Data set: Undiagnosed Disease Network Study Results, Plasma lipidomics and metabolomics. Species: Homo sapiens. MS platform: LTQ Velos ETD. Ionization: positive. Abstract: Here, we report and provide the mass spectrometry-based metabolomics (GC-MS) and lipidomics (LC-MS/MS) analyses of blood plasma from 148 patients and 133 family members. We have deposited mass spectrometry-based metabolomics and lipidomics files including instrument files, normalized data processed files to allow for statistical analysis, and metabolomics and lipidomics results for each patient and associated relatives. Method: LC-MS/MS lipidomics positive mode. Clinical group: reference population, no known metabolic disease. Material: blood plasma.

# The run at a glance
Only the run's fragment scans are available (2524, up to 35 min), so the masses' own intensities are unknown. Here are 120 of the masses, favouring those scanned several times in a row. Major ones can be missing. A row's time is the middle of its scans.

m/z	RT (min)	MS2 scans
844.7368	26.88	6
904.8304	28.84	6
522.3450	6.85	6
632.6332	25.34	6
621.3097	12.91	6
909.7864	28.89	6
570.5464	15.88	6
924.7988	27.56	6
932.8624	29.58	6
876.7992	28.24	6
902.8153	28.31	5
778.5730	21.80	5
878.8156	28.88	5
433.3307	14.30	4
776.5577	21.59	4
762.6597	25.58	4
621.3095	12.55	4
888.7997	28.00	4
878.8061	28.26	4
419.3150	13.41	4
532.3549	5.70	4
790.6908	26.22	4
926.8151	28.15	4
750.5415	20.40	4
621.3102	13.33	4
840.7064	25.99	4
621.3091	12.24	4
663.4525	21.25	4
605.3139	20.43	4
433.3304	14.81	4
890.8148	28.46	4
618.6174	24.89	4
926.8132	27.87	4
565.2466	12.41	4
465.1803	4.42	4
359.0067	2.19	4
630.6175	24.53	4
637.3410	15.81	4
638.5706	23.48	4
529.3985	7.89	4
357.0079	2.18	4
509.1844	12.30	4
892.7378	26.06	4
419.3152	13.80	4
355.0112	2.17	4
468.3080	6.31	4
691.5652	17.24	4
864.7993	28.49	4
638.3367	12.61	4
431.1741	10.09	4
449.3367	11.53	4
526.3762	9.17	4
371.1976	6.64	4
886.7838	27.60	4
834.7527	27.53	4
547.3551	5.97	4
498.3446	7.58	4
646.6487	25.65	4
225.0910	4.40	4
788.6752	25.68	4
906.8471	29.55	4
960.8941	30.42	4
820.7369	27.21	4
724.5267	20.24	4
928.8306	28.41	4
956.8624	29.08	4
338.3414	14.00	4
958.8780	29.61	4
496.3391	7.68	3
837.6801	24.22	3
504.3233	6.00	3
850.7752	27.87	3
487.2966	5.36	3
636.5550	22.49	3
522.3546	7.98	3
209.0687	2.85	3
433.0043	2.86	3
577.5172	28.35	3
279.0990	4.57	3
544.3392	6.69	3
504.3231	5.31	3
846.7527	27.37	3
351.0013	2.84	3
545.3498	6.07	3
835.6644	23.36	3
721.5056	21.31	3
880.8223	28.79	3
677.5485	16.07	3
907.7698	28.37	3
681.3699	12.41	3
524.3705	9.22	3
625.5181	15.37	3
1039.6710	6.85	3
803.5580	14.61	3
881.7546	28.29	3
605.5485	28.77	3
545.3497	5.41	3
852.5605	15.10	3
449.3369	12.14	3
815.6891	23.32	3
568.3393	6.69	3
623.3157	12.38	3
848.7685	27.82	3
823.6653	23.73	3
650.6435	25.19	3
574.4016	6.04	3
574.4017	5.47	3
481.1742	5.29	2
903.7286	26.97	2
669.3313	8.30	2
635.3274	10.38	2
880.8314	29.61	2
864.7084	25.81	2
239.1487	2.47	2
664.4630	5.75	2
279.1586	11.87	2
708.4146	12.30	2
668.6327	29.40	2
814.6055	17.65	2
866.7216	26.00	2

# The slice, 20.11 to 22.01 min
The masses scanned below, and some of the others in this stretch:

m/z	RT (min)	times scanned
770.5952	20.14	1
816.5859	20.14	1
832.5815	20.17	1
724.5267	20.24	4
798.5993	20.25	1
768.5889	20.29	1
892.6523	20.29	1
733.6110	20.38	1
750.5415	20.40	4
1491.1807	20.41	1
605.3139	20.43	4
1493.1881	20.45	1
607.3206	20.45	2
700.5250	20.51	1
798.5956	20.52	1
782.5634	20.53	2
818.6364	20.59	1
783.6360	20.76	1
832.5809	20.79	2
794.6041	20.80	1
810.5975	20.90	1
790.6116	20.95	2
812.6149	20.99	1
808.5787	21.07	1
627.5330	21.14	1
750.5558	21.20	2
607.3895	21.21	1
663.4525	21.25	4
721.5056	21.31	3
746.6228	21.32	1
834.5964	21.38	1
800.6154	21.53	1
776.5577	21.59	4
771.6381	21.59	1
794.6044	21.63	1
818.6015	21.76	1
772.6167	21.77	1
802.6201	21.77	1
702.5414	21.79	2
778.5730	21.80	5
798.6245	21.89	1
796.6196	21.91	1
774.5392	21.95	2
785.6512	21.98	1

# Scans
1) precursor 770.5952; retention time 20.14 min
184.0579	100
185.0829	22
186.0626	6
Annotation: Best ion formula, uncertain: C47H80NO7+. This scan alone may not settle the call. Estimated probability 0.70.
Assigned peaks: 185.0829 = C12H11NO+•

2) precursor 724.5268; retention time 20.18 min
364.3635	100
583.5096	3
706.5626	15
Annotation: Best ion formula, uncertain: C41H75NO7P+. Some main peaks are unassigned, so the spectrum may be mixed.

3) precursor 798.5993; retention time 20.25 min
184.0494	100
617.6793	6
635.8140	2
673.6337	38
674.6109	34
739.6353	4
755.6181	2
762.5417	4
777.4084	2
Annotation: Composition C45H85NO8P+; not identified further. Estimated probability 0.93. Class: Glycerophospholipids. This scan alone may not settle the call.

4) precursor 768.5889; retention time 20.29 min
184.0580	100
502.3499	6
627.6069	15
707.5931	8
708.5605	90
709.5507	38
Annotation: Best ion formula, uncertain: C44H83NO7P+. This scan alone may not settle the call.

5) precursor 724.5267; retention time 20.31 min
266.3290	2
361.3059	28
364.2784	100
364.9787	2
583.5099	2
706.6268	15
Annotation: Best ion formula, uncertain: C41H75NO7P+. This scan alone may not settle the call.

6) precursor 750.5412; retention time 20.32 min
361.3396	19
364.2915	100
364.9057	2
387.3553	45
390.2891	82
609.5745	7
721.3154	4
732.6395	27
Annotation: Best ion formula, uncertain: C43H77NO7P+. This scan alone may not settle the call.

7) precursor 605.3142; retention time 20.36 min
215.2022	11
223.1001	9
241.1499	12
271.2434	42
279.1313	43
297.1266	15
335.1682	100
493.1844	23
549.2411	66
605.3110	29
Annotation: Composition C33H51O6P2+; not identified further. This scan alone may not settle the call.

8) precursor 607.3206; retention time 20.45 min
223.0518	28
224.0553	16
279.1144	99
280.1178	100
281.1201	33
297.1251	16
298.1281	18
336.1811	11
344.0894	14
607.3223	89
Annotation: Best ion formula, uncertain: C33H51O6P2+. What was isolated is the M+2 isotope of that ion.

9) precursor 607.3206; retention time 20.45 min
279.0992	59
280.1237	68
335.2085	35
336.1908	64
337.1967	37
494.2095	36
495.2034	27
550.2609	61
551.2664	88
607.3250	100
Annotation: Best ion formula, uncertain: C33H51O6P2+. What was isolated is the M+2 isotope of that ion.

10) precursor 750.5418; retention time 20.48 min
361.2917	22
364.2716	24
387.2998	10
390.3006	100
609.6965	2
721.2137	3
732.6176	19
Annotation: Best ion formula, uncertain: C43H77NO7P+. This scan alone may not settle the call. Estimated probability 0.79.
Assigned peaks: 390.3006 = C24H40NO3+

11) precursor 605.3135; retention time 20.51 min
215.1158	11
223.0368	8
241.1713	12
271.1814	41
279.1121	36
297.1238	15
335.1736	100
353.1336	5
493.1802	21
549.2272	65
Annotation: Likely Bis (2,4-di-tert-butylphenyl) pentaerythritol diphosphite, CC(C)(C)c1ccc(OP2OCC3(CO2)COP(Oc2ccc(C(C)(C)C)cc2C(C)(C)C)OC3)c(C(C)(C)C)c1 (C33H50O6P2, [M+H]+). Estimated probability 0.73. Class: Benzene and substituted derivatives. This scan alone may not settle the call.
Assigned peaks: 279.1121 = C8H25O6P2+; 335.1736 = C12H33O6P2+
Chance of each structure for C33H50O6P2 [M+H]+: Bis (2,4-di-tert-butylphenyl) pentaerythritol diphosphite, CC(C)(C)c1ccc(OP2OCC3(CO2)COP(Oc2ccc(C(C)(C)C)cc2C(C)(C)C)OC3)c(C(C)(C)C)c1 (73%); something else (27%)

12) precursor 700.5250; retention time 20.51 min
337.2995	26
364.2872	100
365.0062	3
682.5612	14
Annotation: Best ion formula, uncertain: C39H75NO7P+. This scan alone may not settle the call. Estimated probability 0.75.

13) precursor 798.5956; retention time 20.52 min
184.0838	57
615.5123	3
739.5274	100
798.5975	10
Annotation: Best ion formula, uncertain: C45H85NO8P+. This scan alone may not settle the call. Estimated probability 0.70.
Assigned peaks: 739.5274 = C42H76O8P+ loss of C3H9N; 798.5975 = C45H85NO8P+ precursor

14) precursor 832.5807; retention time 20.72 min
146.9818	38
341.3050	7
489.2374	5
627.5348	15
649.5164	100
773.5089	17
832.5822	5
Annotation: Tentatively the lipid PC 38:4 (C46H84NO8P, [M+Na]+). Estimated probability 0.50.
Assigned peaks: 146.9818 = C2H5NaO4P+; 341.3050 = C21H41O3+; 489.2374 = C25H39NaO6P+; 773.5089 = C43H75NaO8P+ loss of C3H9N; 832.5822 = C46H84NNaO8P+ precursor

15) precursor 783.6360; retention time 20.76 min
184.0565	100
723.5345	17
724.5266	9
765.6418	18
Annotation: Best ion formula, uncertain: C45H88N2O6P+. This scan alone may not settle the call. Some main peaks are unassigned, so the spectrum may be mixed.

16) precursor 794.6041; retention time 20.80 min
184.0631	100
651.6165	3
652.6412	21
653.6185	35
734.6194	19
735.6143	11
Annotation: Best ion formula, uncertain: C46H85NO7P+. This scan alone may not settle the call.

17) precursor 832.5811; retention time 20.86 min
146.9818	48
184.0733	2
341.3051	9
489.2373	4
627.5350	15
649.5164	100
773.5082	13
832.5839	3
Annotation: Tentatively the lipid PC 38:4 (C46H84NO8P, [M+Na]+). Estimated probability 0.50.
Assigned peaks: 146.9818 = C2H5NaO4P+; 341.3051 = C21H41O3+; 489.2373 = C25H39NaO6P+; 627.5350 = C41H71O4+; 773.5082 = C43H75NaO8P+ loss of C3H9N; 832.5839 = C46H84NNaO8P+ precursor

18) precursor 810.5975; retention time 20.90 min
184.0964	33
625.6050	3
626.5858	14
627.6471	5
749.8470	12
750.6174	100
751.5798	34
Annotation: Likely formula C46H84NO8P ([M+H]+, ion C46H85NO8P+). Estimated probability 0.81. Class: Glycerophospholipids.
Assigned peaks: 184.0964 = C9H14NO3+; 626.5858 = C42H76NO2+ loss of C4H9O6P

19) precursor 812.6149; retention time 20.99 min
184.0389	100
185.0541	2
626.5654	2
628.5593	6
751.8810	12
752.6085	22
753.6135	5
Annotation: Best ion formula, uncertain: C44H88NNaO8P+. Estimated probability 0.68. Class: Glycerophospholipids. This scan alone may not settle the call.
Assigned peaks: 184.0389 = C11H6NO2+

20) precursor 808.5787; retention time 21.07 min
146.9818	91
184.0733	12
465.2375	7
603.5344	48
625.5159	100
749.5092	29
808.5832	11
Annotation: Likely formula C44H84NO8P ([M+Na]+, ion C44H84NNaO8P+). Estimated probability 0.70. Class: Glycerophospholipids.
Assigned peaks: 146.9818 = C2H5NaO4P+; 465.2375 = C23H39NaO6P+; 749.5092 = C41H75NaO8P+ loss of C3H9N; 808.5832 = C44H84NNaO8P+ precursor

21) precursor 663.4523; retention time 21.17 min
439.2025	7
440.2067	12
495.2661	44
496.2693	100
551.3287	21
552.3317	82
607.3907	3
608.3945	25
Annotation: Likely Tris(2,4-di-tert-butylphenyl)phosphate, CC(C)(C)c1ccc(OP(=O)(Oc2ccc(C(C)(C)C)cc2C(C)(C)C)Oc2ccc(C(C)(C)C)cc2C(C)(C)C)c(C(C)(C)C)c1 (C42H63O4P, [M+H]+).

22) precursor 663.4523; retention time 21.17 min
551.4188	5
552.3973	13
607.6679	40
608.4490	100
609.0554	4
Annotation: Composition C42H64O4P+; not identified further. This scan alone may not settle the call. Some main peaks are unassigned, so the spectrum may be mixed.

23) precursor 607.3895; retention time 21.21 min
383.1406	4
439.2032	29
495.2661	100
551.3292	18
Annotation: Likely formula C38H55O4P ([M+H]+, ion C38H56O4P+). Estimated probability 0.88. Class: Organic phosphoric acids and derivatives.
Assigned peaks: 439.2032 = C26H32O4P+ loss of C12H24; 495.2661 = C30H40O4P+ loss of C8H16; 551.3292 = C34H48O4P+ loss of C4H8
Chance of each structure for C38H55O4P [M+H]+: CC(C)(C)c1ccc(OP(=O)(Oc2ccc(C(C)(C)C)cc2C(C)(C)C)Oc2ccc(C(C)(C)C)cc2C(C)(C)C)cc1 (in silico) (16%); (2-tert-butylphenyl) bis(2,4-ditert-butylphenyl) phosphate, CC(C)(C)c1ccc(OP(=O)(Oc2ccccc2C(C)(C)C)Oc2ccc(C(C)(C)C)cc2C(C)(C)C)c(C(C)(C)C)c1 (4%); something else (80%)

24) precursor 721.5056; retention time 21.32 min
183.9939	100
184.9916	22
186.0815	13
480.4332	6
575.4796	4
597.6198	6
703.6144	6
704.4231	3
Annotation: Best ion formula, uncertain: C38H73O12+. This scan alone may not settle the call. Some main peaks are unassigned, so the spectrum may be mixed.

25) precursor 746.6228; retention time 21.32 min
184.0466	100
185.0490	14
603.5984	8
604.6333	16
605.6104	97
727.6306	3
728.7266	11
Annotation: Best ion formula, uncertain: C42H86N2O6P+. What was isolated is the M+1 isotope of that ion.

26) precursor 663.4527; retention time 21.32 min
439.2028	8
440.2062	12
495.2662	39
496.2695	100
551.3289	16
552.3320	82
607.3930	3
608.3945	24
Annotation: Likely Tris(2,4-di-tert-butylphenyl)phosphate, CC(C)(C)c1ccc(OP(=O)(Oc2ccc(C(C)(C)C)cc2C(C)(C)C)Oc2ccc(C(C)(C)C)cc2C(C)(C)C)c(C(C)(C)C)c1 (C42H63O4P, [M+H]+).

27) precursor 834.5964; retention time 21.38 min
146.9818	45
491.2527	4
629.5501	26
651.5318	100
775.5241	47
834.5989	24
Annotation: Best ion formula, uncertain: C46H86NNaO8P+. Estimated probability 0.59. Class: Glycerophospholipids.
Assigned peaks: 146.9818 = C2H5NaO4P+; 775.5241 = C43H77NaO8P+ loss of C3H9N; 834.5989 = C46H86NNaO8P+ precursor

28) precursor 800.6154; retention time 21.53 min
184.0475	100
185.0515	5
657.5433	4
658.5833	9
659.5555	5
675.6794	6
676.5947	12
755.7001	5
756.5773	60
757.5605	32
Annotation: Best ion formula, uncertain: C45H87NO8P+. This scan alone may not settle the call. Some main peaks are unassigned, so the spectrum may be mixed.

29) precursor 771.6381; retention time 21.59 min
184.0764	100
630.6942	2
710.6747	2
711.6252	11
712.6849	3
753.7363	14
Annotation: Probably SM 39:2;O2, C44H87N2O6P, as [M+H]+. Estimated probability 0.81.
Assigned peaks: 184.0764 = C12H10NO+

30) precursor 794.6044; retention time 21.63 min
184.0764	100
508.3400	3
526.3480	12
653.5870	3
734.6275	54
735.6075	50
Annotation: Best ion formula, uncertain: C46H85NO7P+. This scan alone may not settle the call. Estimated probability 0.70.
Assigned peaks: 184.0764 = C12H10NO+; 735.6075 = C45H84O5P+ loss of CHNO2

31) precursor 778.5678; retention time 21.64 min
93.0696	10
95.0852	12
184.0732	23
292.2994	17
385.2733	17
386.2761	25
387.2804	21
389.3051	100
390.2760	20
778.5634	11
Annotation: By mass alone: 95.0852 C7H11+, 93.0696 C7H9+.

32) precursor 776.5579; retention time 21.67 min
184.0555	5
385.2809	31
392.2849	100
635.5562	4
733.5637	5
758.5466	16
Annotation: Best ion formula, uncertain: C45H79NO7P+. Estimated probability 0.78.
Assigned peaks: 758.5466 = C45H77NO6P+ loss of H2O

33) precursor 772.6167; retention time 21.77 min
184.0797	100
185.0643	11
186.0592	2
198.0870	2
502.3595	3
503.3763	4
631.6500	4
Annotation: Best ion formula, uncertain: C44H87NO7P+. This scan alone may not settle the call. Some main peaks are unassigned, so the spectrum may be mixed.

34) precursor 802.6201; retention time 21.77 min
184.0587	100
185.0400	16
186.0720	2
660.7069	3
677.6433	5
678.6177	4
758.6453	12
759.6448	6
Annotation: Best ion formula, uncertain: C45H87NO8P+. What was isolated is the M+2 isotope of that ion.

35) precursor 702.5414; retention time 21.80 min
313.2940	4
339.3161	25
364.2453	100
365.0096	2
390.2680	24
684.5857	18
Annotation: Best ion formula, uncertain: C39H77NO7P+.

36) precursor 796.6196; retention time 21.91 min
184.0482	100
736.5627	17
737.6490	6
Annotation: Best ion formula, uncertain: C46H87NO7P+. This scan alone may not settle the call.

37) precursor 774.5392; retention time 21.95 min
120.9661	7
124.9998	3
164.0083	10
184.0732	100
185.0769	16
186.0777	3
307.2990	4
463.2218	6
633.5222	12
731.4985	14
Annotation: Best ion formula, uncertain: C43H78NNaO7P+. This scan alone may not settle the call. Estimated probability 0.70.
Assigned peaks: 164.0083 = C2H8NNaO4P+; 463.2218 = C23H37NaO6P+; 731.4985 = C41H73NaO7P+ loss of C2H5N

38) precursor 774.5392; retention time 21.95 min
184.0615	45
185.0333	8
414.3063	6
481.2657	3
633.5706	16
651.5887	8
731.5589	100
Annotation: Best ion formula, uncertain: C43H78NNaO7P+. This scan alone may not settle the call. Some main peaks are unassigned, so the spectrum may be mixed.

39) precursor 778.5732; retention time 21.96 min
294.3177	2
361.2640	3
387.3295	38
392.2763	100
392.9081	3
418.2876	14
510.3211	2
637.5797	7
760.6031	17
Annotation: Best ion formula, uncertain: C45H81NO7P+. This scan alone may not settle the call.

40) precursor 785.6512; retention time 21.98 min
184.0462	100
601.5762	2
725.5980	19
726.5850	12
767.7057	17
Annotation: Best ion formula, uncertain: C45H90N2O6P+.

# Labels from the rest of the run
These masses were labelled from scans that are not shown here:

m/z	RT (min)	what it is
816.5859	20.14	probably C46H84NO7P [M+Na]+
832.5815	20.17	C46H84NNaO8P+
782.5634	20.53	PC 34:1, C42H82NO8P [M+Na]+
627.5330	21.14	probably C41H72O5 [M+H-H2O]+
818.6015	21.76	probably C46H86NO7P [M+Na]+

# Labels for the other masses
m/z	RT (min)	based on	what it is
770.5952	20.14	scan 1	tentatively C47H80NO7+
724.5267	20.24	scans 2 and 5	tentatively C41H75NO7P+ (the spectrum may be mixed)
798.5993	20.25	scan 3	probably C45H85NO8P+
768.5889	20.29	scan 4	tentatively C44H83NO7P+
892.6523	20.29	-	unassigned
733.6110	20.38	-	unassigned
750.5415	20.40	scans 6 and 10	tentatively C43H77NO7P+
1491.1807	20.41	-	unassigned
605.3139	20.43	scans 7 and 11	likely Bis (2,4-di-tert-butylphenyl) pentaerythritol diphosphite, C33H50O6P2 [M+H]+, usually a lab contaminant
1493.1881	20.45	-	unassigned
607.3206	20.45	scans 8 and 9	perhaps an isotope peak of C33H51O6P2+
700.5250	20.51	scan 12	tentatively C39H75NO7P+
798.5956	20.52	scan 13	tentatively C45H85NO8P+
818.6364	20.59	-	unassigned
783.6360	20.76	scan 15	tentatively C45H88N2O6P+ (the spectrum may be mixed)
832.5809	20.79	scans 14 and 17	tentatively PC 38:4, C46H84NO8P [M+Na]+
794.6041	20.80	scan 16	tentatively C46H85NO7P+
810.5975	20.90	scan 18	probably C46H84NO8P [M+H]+
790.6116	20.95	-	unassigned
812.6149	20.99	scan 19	tentatively C44H88NNaO8P+
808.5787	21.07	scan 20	probably C44H84NO8P [M+Na]+
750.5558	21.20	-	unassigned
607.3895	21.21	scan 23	probably C38H55O4P [M+H]+
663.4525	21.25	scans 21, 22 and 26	likely Tris(2,4-di-tert-butylphenyl)phosphate, C42H63O4P [M+H]+, usually a lab contaminant
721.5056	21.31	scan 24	tentatively C38H73O12+ (the spectrum may be mixed)
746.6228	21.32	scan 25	perhaps an isotope peak of C42H86N2O6P+
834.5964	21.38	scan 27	tentatively C46H86NNaO8P+
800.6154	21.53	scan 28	tentatively C45H87NO8P+ (the spectrum may be mixed)
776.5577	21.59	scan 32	tentatively C45H79NO7P+
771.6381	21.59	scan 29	likely SM 39:2;O2, C44H87N2O6P [M+H]+
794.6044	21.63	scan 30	tentatively C46H85NO7P+
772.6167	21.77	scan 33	tentatively C44H87NO7P+ (the spectrum may be mixed)
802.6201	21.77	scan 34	perhaps an isotope peak of C45H87NO8P+
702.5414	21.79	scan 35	tentatively C39H77NO7P+
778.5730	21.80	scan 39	tentatively C45H81NO7P+
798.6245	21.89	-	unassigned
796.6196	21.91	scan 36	tentatively C46H87NO7P+
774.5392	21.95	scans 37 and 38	tentatively C43H78NNaO7P+
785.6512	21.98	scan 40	tentatively C45H90N2O6P+